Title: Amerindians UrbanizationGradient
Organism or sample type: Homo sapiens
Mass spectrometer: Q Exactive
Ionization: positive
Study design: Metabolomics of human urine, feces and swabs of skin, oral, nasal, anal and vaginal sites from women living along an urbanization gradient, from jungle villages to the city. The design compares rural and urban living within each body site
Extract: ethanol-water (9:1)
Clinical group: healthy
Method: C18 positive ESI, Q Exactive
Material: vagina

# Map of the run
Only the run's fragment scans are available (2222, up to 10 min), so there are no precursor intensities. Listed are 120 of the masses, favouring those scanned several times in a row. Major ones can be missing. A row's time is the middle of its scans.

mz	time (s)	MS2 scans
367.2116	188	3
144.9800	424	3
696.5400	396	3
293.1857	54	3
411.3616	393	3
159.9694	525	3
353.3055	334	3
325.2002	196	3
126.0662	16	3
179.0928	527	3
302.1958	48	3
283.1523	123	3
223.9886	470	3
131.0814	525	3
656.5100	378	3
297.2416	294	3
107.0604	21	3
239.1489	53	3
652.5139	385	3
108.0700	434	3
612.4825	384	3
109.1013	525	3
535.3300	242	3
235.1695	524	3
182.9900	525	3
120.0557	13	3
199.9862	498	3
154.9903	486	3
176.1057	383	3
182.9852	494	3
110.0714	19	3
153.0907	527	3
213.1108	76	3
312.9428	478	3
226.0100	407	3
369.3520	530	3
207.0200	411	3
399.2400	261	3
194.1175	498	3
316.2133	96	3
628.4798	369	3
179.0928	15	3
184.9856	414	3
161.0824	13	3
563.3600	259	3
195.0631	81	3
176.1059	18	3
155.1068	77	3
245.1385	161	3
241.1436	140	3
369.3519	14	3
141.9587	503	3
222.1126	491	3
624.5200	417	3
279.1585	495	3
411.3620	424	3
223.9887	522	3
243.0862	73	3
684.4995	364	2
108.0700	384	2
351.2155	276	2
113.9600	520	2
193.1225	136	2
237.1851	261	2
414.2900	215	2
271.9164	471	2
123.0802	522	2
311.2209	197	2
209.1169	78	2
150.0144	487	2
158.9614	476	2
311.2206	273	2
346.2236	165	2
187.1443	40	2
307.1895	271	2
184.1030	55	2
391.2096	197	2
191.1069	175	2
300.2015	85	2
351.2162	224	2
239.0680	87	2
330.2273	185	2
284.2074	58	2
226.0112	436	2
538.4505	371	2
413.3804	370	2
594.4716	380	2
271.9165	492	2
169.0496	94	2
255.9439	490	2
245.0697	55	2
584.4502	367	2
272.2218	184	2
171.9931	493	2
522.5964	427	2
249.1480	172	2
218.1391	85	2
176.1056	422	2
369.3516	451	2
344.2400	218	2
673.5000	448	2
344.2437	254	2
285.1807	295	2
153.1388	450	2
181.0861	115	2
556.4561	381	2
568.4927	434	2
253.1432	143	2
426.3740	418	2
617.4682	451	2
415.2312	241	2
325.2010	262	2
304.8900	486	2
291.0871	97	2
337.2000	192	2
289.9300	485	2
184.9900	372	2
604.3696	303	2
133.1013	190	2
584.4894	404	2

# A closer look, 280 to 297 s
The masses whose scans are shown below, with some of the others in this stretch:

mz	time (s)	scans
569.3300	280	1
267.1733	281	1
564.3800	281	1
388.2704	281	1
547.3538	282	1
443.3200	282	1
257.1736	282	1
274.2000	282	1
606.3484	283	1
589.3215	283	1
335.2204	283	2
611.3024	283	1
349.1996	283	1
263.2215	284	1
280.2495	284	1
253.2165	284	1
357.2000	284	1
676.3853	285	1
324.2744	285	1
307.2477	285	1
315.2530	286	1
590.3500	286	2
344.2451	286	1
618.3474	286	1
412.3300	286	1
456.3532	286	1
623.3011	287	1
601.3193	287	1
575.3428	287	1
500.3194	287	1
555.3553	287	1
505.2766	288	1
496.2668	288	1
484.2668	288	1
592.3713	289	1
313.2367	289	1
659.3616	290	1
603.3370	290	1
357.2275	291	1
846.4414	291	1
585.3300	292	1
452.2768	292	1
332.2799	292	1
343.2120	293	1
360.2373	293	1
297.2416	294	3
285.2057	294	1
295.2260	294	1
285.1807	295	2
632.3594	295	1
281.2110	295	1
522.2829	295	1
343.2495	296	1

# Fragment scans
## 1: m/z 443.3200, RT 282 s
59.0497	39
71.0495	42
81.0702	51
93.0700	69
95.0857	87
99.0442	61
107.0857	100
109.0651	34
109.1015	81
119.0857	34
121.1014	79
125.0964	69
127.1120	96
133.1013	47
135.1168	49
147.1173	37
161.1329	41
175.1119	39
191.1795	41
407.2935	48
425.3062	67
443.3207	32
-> Best ion formula, uncertain: C22H43N4O5+. The call may need more than this one scan.
Fragment ions:
59.0497 C3H7O+
71.0495 C4H7O+
81.0702 C6H9+
93.0700 C7H9+
95.0857 C7H11+
99.0442 C5H7O2+
107.0857 C8H11+
109.0651 C7H9O+
109.1015 C8H13+
119.0857 C9H11+
127.1120 C8H15O+
135.1168 C10H15+
147.1173 C11H15+
161.1329 C12H17+
175.1119 C12H15O+
191.1795 C14H23+
443.3207 precursor

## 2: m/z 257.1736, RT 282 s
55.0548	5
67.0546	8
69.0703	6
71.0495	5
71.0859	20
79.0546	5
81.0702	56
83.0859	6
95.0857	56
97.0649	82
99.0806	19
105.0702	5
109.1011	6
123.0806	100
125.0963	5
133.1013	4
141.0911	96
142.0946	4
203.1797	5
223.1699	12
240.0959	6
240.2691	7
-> C14H25O4+; most likely C14H24O4 as [M+H]+. No structure assigned.
Fragment ions:
55.0548 C4H7+
67.0546 C5H7+
69.0703 C5H9+
71.0495 C4H7O+
71.0859 C5H11+
79.0546 C6H7+
81.0702 C6H9+
83.0859 C6H11+
95.0857 C7H11+
97.0649 C6H9O+
99.0806 C6H11O+
105.0702 C8H9+
109.1011 C8H13+
141.0911 C8H13O2+

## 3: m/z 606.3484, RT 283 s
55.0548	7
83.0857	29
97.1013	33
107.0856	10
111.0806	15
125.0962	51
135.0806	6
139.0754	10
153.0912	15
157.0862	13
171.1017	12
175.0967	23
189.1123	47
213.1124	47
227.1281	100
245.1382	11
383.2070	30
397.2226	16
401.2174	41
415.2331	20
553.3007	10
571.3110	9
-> Best ion formula, uncertain: C29H52NO12+.
Fragment ions:
55.0548 C4H7+
83.0857 C6H11+
97.1013 C7H13+
107.0856 C8H11+
111.0806 C7H11O+
135.0806 C9H11O+
139.0754 C8H11O2+
153.0912 C9H13O2+
157.0862 C8H13O3+
171.1017 C9H15O3+
175.0967 C8H15O4+
189.1123 C9H17O4+
213.1124 C11H17O4+
227.1281 C12H19O4+
245.1382 C12H21O5+
383.2070 C20H31O7+
397.2226 C21H33O7+
401.2174 C20H33O8+
415.2331 C21H35O8+
553.3007 C29H45O10+ (2 H2O + NH3 lost)
571.3110 C29H47O11+ (H2O + NH3 lost)

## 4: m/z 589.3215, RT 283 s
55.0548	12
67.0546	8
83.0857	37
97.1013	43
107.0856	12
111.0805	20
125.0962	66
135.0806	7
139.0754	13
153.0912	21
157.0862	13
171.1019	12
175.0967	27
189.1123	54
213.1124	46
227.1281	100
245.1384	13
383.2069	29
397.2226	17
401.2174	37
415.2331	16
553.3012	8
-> Best ion formula, uncertain: C29H49O12+.
Fragment ions:
55.0548 C4H7+
67.0546 C5H7+
83.0857 C6H11+
97.1013 C7H13+
107.0856 C8H11+
111.0805 C7H11O+
135.0806 C9H11O+
139.0754 C8H11O2+
153.0912 C9H13O2+
157.0862 C8H13O3+
171.1019 C9H15O3+
175.0967 C8H15O4+
189.1123 C9H17O4+
213.1124 C11H17O4+
227.1281 C12H19O4+
245.1384 C12H21O5+
383.2069 C20H31O7+
397.2226 C21H33O7+
401.2174 C20H33O8+
415.2331 C21H35O8+
553.3012 C29H45O10+ (2 H2O lost)

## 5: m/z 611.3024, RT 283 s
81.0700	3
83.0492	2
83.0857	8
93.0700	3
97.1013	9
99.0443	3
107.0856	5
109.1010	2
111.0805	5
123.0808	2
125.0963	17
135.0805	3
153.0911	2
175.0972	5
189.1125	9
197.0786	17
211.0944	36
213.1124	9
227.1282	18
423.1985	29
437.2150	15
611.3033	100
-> Best ion formula, uncertain: C29H48NaO12+.
Fragment ions:
81.0700 C6H9+
83.0492 C5H7O+
83.0857 C6H11+
93.0700 C7H9+
97.1013 C7H13+
99.0443 C5H7O2+
107.0856 C8H11+
109.1010 C8H13+
111.0805 C7H11O+
135.0805 C9H11O+
153.0911 C9H13O2+
175.0972 C8H15O4+
189.1125 C9H17O4+
197.0786 C8H14NaO4+
211.0944 C9H16NaO4+
213.1124 C11H17O4+
227.1282 C12H19O4+
423.1985 C20H32NaO8+
611.3033 precursor

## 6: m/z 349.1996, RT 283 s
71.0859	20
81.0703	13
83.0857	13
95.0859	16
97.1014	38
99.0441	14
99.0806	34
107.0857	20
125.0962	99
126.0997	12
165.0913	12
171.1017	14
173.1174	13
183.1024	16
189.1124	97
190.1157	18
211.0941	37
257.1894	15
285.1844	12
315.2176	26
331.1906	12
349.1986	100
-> Best ion formula, uncertain: C20H29O5+. This scan alone may not settle the call.
Fragment ions:
71.0859 C5H11+
81.0703 C6H9+
83.0857 C6H11+
95.0859 C7H11+
97.1014 C7H13+
99.0441 C5H7O2+
99.0806 C6H11O+
107.0857 C8H11+
165.0913 C10H13O2+
171.1017 C9H15O3+
173.1174 C9H17O3+
183.1024 C10H15O3+
189.1124 C9H17O4+
257.1894 C18H25O+ (C2H4O4 lost)
285.1844 C19H25O2+ (CH2O2 + H2O lost)
331.1906 C20H27O4+ (H2O lost)
349.1986 precursor

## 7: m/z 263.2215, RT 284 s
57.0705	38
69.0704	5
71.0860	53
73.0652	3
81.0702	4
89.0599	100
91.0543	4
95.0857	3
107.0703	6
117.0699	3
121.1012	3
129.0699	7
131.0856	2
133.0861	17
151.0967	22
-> [M+H]+ of C14H30O4, probably 2-[2-(2-octoxyethoxy)ethoxy]ethanol, CCCCCCCCOCCOCCOCCO. Class: Organooxygen compounds.
Fragment ions:
57.0705 C4H9+ from *CCCC
69.0704 C5H9+
71.0860 C5H11+ from *CCCCC
91.0543 C7H7+
107.0703 C4H11O3+ from *OCCOCCO
151.0967 C6H15O4+ from *OCCOCCOCCO
Possible structures for C14H30O4 [M+H]+ (probability):
2-[2-(2-octoxyethoxy)ethoxy]ethanol, CCCCCCCCOCCOCCOCCO: 71%
2-[2-[2-(2-ethylhexoxy)ethoxy]ethoxy]ethanol, CCCCC(CC)COCCOCCOCCO: 4%
other: 25%

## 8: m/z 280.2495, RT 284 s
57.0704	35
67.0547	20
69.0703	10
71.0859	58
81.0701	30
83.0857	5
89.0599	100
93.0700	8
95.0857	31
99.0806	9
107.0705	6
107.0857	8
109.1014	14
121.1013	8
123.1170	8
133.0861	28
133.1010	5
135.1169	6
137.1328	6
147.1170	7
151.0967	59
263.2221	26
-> Comes out with scan 7, and the two masses fit one molecule, C14H30O4, as [M+H]+ there and [M+NH4]+ here. Tentatively 2-[2-(2-octoxyethoxy)ethoxy]ethanol, CCCCCCCCOCCOCCOCCO (C14H30O4, [M+NH4]+). Class: Organooxygen compounds.
Fragment ions:
57.0704 C4H9+
67.0547 C5H7+
69.0703 C5H9+
71.0859 C5H11+
81.0701 C6H9+
83.0857 C6H11+
93.0700 C7H9+
95.0857 C7H11+
99.0806 C6H11O+
107.0705 C4H11O3+
107.0857 C8H11+
109.1014 C8H13+
123.1170 C9H15+
135.1169 C10H15+
137.1328 C10H17+
147.1170 C11H15+
151.0967 C6H15O4+
263.2221 C14H31O4+ (NH3 lost)
Possible structures for C14H30O4 [M+NH4]+ (probability):
2-[2-(2-octoxyethoxy)ethoxy]ethanol, CCCCCCCCOCCOCCOCCO: 58%
2-[2-[2-(2-ethylhexoxy)ethoxy]ethoxy]ethanol, CCCCC(CC)COCCOCCOCCO: 4%
other: 38%

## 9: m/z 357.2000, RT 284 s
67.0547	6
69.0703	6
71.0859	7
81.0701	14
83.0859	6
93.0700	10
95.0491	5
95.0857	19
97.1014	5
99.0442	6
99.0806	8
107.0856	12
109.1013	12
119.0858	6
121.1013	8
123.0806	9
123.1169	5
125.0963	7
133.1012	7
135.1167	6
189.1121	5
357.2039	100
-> Best ion formula, uncertain: C20H30NaO4+.
Fragment ions:
67.0547 C5H7+
69.0703 C5H9+
71.0859 C5H11+
81.0701 C6H9+
83.0859 C6H11+
93.0700 C7H9+
95.0491 C6H7O+
95.0857 C7H11+
97.1014 C7H13+
99.0442 C5H7O2+
99.0806 C6H11O+
107.0856 C8H11+
109.1013 C8H13+
119.0858 C9H11+
123.1169 C9H15+
135.1167 C10H15+
189.1121 C9H17O4+
357.2039 precursor

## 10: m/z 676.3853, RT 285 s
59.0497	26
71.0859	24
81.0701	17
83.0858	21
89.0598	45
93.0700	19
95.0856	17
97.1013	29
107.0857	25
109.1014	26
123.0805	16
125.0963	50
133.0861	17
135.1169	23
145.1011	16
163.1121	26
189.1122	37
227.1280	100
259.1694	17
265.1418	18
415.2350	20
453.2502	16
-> Best ion formula, uncertain: C33H58NO13+. This scan alone may not settle the call.
Fragment ions:
59.0497 C3H7O+
71.0859 C5H11+
81.0701 C6H9+
83.0858 C6H11+
89.0598 C4H9O2+
93.0700 C7H9+
95.0856 C7H11+
97.1013 C7H13+
107.0857 C8H11+
109.1014 C8H13+
135.1169 C10H15+
145.1011 C11H13+
163.1121 C11H15O+
189.1122 C9H17O4+
227.1280 C12H19O4+
259.1694 C17H23O2+
415.2350 C21H35O8+
453.2502 C24H37O8+

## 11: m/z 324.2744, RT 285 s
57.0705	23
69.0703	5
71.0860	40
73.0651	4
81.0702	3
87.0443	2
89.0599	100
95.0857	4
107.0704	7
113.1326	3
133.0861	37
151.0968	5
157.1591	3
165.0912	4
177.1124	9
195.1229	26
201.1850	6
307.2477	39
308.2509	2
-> Tentatively CCCCCCCCOCCOCCOCCOCCO (C16H34O5, [M+NH4]+). Class: Organooxygen compounds.
Fragment ions:
57.0705 C4H9+
69.0703 C5H9+
71.0860 C5H11+
89.0599 C4H9O2+
107.0704 C4H11O3+
151.0968 C6H15O4+
177.1124 C8H17O4+
195.1229 C8H19O5+
307.2477 C16H35O5+ (NH3 lost)
Possible structures for C16H34O5 [M+NH4]+ (probability):
CCCCCCCCOCCOCCOCCOCCO: 65%
other: 35%

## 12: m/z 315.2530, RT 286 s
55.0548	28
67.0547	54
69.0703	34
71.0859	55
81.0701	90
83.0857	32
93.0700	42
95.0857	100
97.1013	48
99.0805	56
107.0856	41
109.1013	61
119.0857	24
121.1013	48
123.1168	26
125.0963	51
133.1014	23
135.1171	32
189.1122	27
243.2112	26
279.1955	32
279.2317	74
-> C18H35O4+; most likely C18H34O4 as [M+H]+. No structure assigned.
Fragment ions:
55.0548 C4H7+
67.0547 C5H7+
69.0703 C5H9+
71.0859 C5H11+
81.0701 C6H9+
83.0857 C6H11+
93.0700 C7H9+
95.0857 C7H11+
97.1013 C7H13+
99.0805 C6H11O+
107.0856 C8H11+
109.1013 C8H13+
119.0857 C9H11+
123.1168 C9H15+
135.1171 C10H15+
189.1122 C9H17O4+
243.2112 C18H27+
279.2317 C18H31O2+ (2 H2O lost)

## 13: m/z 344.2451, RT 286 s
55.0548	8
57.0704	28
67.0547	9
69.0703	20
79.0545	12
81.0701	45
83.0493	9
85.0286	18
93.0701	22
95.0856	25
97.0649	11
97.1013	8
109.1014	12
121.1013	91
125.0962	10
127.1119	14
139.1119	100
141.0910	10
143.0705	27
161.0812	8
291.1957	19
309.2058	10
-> C18H34NO5+; most likely C18H30O5 as [M+NH4]+. No structure assigned.
Fragment ions:
55.0548 C4H7+
57.0704 C4H9+
67.0547 C5H7+
69.0703 C5H9+
79.0545 C6H7+
81.0701 C6H9+
83.0493 C5H7O+
85.0286 C4H5O2+
93.0701 C7H9+
95.0856 C7H11+
97.0649 C6H9O+
97.1013 C7H13+
109.1014 C8H13+
127.1119 C8H15O+
139.1119 C9H15O+
141.0910 C8H13O2+
143.0705 C7H11O3+
161.0812 C7H13O4+
291.1957 C18H27O3+ (2 H2O + NH3 lost)
309.2058 C18H29O4+ (H2O + NH3 lost)

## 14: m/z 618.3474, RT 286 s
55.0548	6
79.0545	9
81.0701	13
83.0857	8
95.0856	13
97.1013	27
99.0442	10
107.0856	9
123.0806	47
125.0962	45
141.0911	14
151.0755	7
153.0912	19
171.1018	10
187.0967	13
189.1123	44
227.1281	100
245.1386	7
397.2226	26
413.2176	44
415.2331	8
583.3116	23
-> Best ion formula, uncertain: C30H52NO12+. Another ion of the same compound would help confirm this.
Fragment ions:
55.0548 C4H7+
79.0545 C6H7+
81.0701 C6H9+
83.0857 C6H11+
95.0856 C7H11+
97.1013 C7H13+
99.0442 C5H7O2+
107.0856 C8H11+
141.0911 C8H13O2+
151.0755 C9H11O2+
153.0912 C9H13O2+
171.1018 C9H15O3+
187.0967 C9H15O4+
189.1123 C9H17O4+
227.1281 C12H19O4+
245.1386 C12H21O5+
397.2226 C21H33O7+
413.2176 C21H33O8+
415.2331 C21H35O8+
583.3116 C30H47O11+ (H2O + NH3 lost)

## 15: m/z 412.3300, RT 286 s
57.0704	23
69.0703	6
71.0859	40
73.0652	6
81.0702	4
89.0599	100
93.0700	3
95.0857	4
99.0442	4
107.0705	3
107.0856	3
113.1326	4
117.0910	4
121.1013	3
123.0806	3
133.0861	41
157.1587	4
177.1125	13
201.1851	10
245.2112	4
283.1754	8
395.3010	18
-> Best ion formula, uncertain: C20H46NO7+. This scan alone may not settle the call.
Fragment ions:
57.0704 C4H9+
69.0703 C5H9+
71.0859 C5H11+
73.0652 C4H9O+
81.0702 C6H9+
89.0599 C4H9O2+
95.0857 C7H11+
99.0442 C5H7O2+
113.1326 C8H17+
157.1587 C10H21O+
177.1125 C8H17O4+
201.1851 C12H25O2+
283.1754 C12H27O7+
395.3010 C20H43O7+ (NH3 lost)
Possible structures for C20H42O7 [M+NH4]+ (probability):
CCCCCCCCOCCOCCOCCOCCOCCOCCO: 24%
other: 76%

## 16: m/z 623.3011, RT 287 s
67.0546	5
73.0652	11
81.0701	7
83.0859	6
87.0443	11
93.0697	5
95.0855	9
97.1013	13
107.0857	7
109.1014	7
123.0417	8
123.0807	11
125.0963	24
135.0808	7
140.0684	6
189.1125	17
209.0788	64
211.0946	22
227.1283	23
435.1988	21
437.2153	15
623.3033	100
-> Best ion formula, uncertain: C30H48NaO12+.
Fragment ions:
67.0546 C5H7+
73.0652 C4H9O+
81.0701 C6H9+
83.0859 C6H11+
87.0443 C4H7O2+
93.0697 C7H9+
95.0855 C7H11+
97.1013 C7H13+
107.0857 C8H11+
109.1014 C8H13+
123.0417 C5H8NaO2+
135.0808 C9H11O+
189.1125 C9H17O4+
209.0788 C9H14NaO4+
211.0946 C9H16NaO4+
227.1283 C12H19O4+
435.1988 C21H32NaO8+
623.3033 precursor

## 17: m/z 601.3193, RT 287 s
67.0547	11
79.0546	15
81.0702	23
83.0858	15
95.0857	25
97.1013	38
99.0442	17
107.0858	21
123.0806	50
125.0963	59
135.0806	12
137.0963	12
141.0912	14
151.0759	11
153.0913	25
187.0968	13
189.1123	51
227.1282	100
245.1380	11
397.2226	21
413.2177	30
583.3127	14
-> C30H49O12+; most likely C30H48O12 as [M+H]+. No structure assigned. This scan alone may not settle the call.
Fragment ions:
67.0547 C5H7+
79.0546 C6H7+
81.0702 C6H9+
83.0858 C6H11+
95.0857 C7H11+
97.1013 C7H13+
99.0442 C5H7O2+
107.0858 C8H11+
135.0806 C9H11O+
137.0963 C9H13O+
141.0912 C8H13O2+
151.0759 C9H11O2+
153.0913 C9H13O2+
187.0968 C9H15O4+
189.1123 C9H17O4+
227.1282 C12H19O4+
245.1380 C12H21O5+
397.2226 C21H33O7+
413.2177 C21H33O8+
583.3127 C30H47O11+ (H2O lost)

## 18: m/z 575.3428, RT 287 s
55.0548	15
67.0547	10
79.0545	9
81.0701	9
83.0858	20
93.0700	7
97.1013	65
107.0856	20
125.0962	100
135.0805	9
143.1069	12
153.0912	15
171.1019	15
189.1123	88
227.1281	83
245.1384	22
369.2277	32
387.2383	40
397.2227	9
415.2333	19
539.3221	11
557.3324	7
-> Best ion formula, uncertain: C29H51O11+.
Fragment ions:
55.0548 C4H7+
67.0547 C5H7+
79.0545 C6H7+
81.0701 C6H9+
83.0858 C6H11+
93.0700 C7H9+
97.1013 C7H13+
107.0856 C8H11+
135.0805 C9H11O+
143.1069 C8H15O2+
153.0912 C9H13O2+
171.1019 C9H15O3+
189.1123 C9H17O4+
227.1281 C12H19O4+
245.1384 C12H21O5+
369.2277 C20H33O6+
387.2383 C20H35O7+
397.2227 C21H33O7+
415.2333 C21H35O8+
539.3221 C29H47O9+ (2 H2O lost)
557.3324 C29H49O10+ (H2O lost)

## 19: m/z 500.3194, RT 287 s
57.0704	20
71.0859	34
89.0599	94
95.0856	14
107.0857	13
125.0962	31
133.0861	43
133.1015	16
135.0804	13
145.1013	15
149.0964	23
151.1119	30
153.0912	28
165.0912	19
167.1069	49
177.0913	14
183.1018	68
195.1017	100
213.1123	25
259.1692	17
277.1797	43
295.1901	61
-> C26H46NO8+; most likely C26H42O8 as [M+NH4]+. No structure assigned. This scan alone may not settle the call.
Fragment ions:
57.0704 C4H9+
71.0859 C5H11+
89.0599 C4H9O2+
95.0856 C7H11+
107.0857 C8H11+
135.0804 C9H11O+
145.1013 C11H13+
149.0964 C10H13O+
151.1119 C10H15O+
153.0912 C9H13O2+
165.0912 C10H13O2+
167.1069 C10H15O2+
177.0913 C11H13O2+
183.1018 C10H15O3+
195.1017 C11H15O3+
213.1123 C11H17O4+
259.1692 C17H23O2+
277.1797 C17H25O3+
295.1901 C17H27O4+

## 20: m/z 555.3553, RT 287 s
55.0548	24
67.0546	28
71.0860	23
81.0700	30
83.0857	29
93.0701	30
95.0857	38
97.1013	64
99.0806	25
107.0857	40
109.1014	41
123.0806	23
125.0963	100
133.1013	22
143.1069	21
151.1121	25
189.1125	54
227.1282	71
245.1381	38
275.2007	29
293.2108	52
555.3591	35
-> Best ion formula, uncertain: C30H51O9+.
Fragment ions:
55.0548 C4H7+
67.0546 C5H7+
71.0860 C5H11+
81.0700 C6H9+
83.0857 C6H11+
93.0701 C7H9+
95.0857 C7H11+
97.1013 C7H13+
99.0806 C6H11O+
107.0857 C8H11+
109.1014 C8H13+
143.1069 C8H15O2+
151.1121 C10H15O+
189.1125 C9H17O4+
227.1282 C12H19O4+
245.1381 C12H21O5+
275.2007 C18H27O2+
293.2108 C18H29O3+
555.3591 precursor

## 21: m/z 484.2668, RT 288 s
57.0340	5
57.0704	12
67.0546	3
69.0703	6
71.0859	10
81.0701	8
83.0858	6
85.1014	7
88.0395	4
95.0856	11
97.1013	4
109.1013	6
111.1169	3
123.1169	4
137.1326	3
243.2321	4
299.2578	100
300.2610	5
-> Composition C21H43NO9P+; not identified further. Class: Glycerophospholipids.
Fragment ions:
57.0340 C3H5O+
57.0704 C4H9+
69.0703 C5H9+
71.0859 C5H11+
81.0701 C6H9+
83.0858 C6H11+
85.1014 C6H13+
95.0856 C7H11+
97.1013 C7H13+
109.1013 C8H13+
299.2578 C18H35O3+

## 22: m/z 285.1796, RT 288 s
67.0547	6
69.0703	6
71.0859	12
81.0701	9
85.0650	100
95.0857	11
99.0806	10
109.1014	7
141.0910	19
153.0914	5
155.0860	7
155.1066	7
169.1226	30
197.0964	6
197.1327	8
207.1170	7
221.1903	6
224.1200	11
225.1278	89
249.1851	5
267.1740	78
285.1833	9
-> Fragments with one fitting formula: 109.1014 C8H13+, 95.0857 C7H11+, 81.0701 C6H9+, 71.0859 C5H11+, 69.0703 C5H9+, 67.0547 C5H7+.

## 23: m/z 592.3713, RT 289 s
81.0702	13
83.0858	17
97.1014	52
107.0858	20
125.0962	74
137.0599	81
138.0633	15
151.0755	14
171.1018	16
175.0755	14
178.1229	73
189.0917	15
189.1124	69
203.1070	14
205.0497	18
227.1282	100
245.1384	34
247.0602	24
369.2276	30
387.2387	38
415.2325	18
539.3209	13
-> Best ion formula, uncertain: C29H54NO11+.
Fragment ions:
81.0702 C6H9+
83.0858 C6H11+
97.1014 C7H13+
107.0858 C8H11+
137.0599 C8H9O2+
151.0755 C9H11O2+
171.1018 C9H15O3+
175.0755 C11H11O2+
178.1229 C11H16NO+
189.0917 C12H13O2+
189.1124 C9H17O4+
203.1070 C13H15O2+
205.0497 C11H9O4+
227.1282 C12H19O4+
245.1384 C12H21O5+
247.0602 C13H11O5+
369.2276 C20H33O6+
387.2387 C20H35O7+
415.2325 C21H35O8+
539.3209 C29H47O9+ (2 H2O + NH3 lost)

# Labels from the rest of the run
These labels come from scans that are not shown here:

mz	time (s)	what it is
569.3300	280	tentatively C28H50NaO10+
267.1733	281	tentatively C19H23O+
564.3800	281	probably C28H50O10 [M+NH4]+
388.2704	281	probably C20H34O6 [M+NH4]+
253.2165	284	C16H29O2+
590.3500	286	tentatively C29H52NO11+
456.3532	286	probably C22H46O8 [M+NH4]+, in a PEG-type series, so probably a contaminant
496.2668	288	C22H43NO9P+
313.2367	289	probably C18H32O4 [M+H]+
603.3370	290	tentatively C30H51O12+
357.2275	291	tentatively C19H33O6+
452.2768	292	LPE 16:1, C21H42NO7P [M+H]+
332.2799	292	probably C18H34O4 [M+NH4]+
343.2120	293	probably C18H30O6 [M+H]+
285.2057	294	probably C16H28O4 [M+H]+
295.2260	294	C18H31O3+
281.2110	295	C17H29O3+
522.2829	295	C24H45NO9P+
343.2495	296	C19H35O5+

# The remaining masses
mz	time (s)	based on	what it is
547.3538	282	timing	probably [M+H]+ of the molecule that gives 564.3800 (C28H50O10)
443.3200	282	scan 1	tentatively C22H43N4O5+
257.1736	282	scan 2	probably C14H24O4 [M+H]+
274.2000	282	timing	probably [M+NH4]+ of the molecule that gives 257.1736 (C14H24O4)
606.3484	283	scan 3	tentatively C29H52NO12+
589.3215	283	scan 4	tentatively C29H49O12+
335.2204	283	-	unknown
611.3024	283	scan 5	tentatively C29H48NaO12+
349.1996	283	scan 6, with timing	tentatively C20H29O5+, though it may just be [M+Na]+ of the molecule that gives 344.2451 (C18H30O5)
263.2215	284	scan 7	likely 2-[2-(2-octoxyethoxy)ethoxy]ethanol, C14H30O4 [M+H]+, usually a lab contaminant
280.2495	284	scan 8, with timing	probably [M+NH4]+ of the molecule that gives 263.2215 (likely 2-[2-(2-octoxyethoxy)ethoxy]ethanol), usually a lab contaminant
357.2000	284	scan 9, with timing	tentatively C20H30NaO4+, though it may just be [M+2Na-H]+ of the molecule that gives 313.2367 (C18H32O4)
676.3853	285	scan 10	tentatively C33H58NO13+
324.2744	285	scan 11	tentatively CCCCCCCCOCCOCCOCCOCCO, C16H34O5 [M+NH4]+, usually a lab contaminant
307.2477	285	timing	probably [M+H]+ of the molecule that gives 324.2744 (tentatively CCCCCCCCOCCOCCOCCOCCO), usually a lab contaminant
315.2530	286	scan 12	probably C18H34O4 [M+H]+
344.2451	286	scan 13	probably C18H30O5 [M+NH4]+
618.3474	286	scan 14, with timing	probably [M+NH4]+ of the molecule that gives 601.3193 (C30H48O12)
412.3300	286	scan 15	tentatively C20H46NO7+, in a PEG-type series, so probably a contaminant
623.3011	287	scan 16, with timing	probably [M+Na]+ of the molecule that gives 601.3193 (C30H48O12)
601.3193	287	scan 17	probably C30H48O12 [M+H]+
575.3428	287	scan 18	tentatively C29H51O11+
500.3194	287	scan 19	probably C26H42O8 [M+NH4]+
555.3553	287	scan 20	tentatively C30H51O9+
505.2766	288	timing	probably [M+Na]+ of the molecule that gives 500.3194 (C26H42O8)
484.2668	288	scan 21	C21H43NO9P+
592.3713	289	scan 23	tentatively C29H54NO11+
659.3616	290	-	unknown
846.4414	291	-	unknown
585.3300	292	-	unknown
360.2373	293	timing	probably [M+NH4]+ of the molecule that gives 343.2120 (C18H30O6)
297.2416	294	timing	probably [M+H-H2O]+ of the molecule that gives 332.2799 (C18H34O4)
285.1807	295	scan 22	unknown
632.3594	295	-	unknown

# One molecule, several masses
- At 281 s, 2 masses probably come from one molecule, C28H50O10: 564.3800 [M+NH4]+ and 547.3538 [M+H]+.
- At 282 s, 2 masses probably come from one molecule, C14H24O4: 257.1736 [M+H]+ and 274.2000 [M+NH4]+.
- At 284 s, 2 masses probably come from one molecule, likely 2-[2-(2-octoxyethoxy)ethoxy]ethanol (C14H30O4), usually a lab contaminant: 263.2215 [M+H]+ and 280.2495 [M+NH4]+.
- At 285 s, 2 masses probably come from one molecule, tentatively CCCCCCCCOCCOCCOCCOCCO (C16H34O5), usually a lab contaminant: 324.2744 [M+NH4]+ and 307.2477 [M+H]+.
- At 287 s, 3 masses probably come from one molecule, C30H48O12: 601.3193 [M+H]+, 623.3011 [M+Na]+ and 618.3474 [M+NH4]+.
- At 287 s, 2 masses probably come from one molecule, C26H42O8: 500.3194 [M+NH4]+ and 505.2766 [M+Na]+.
- At 292 s, 2 masses probably come from one molecule, C18H34O4: 332.2799 [M+NH4]+ and 297.2416 [M+H-H2O]+.
- At 293 s, 2 masses probably come from one molecule, C18H30O6: 343.2120 [M+H]+ and 360.2373 [M+NH4]+.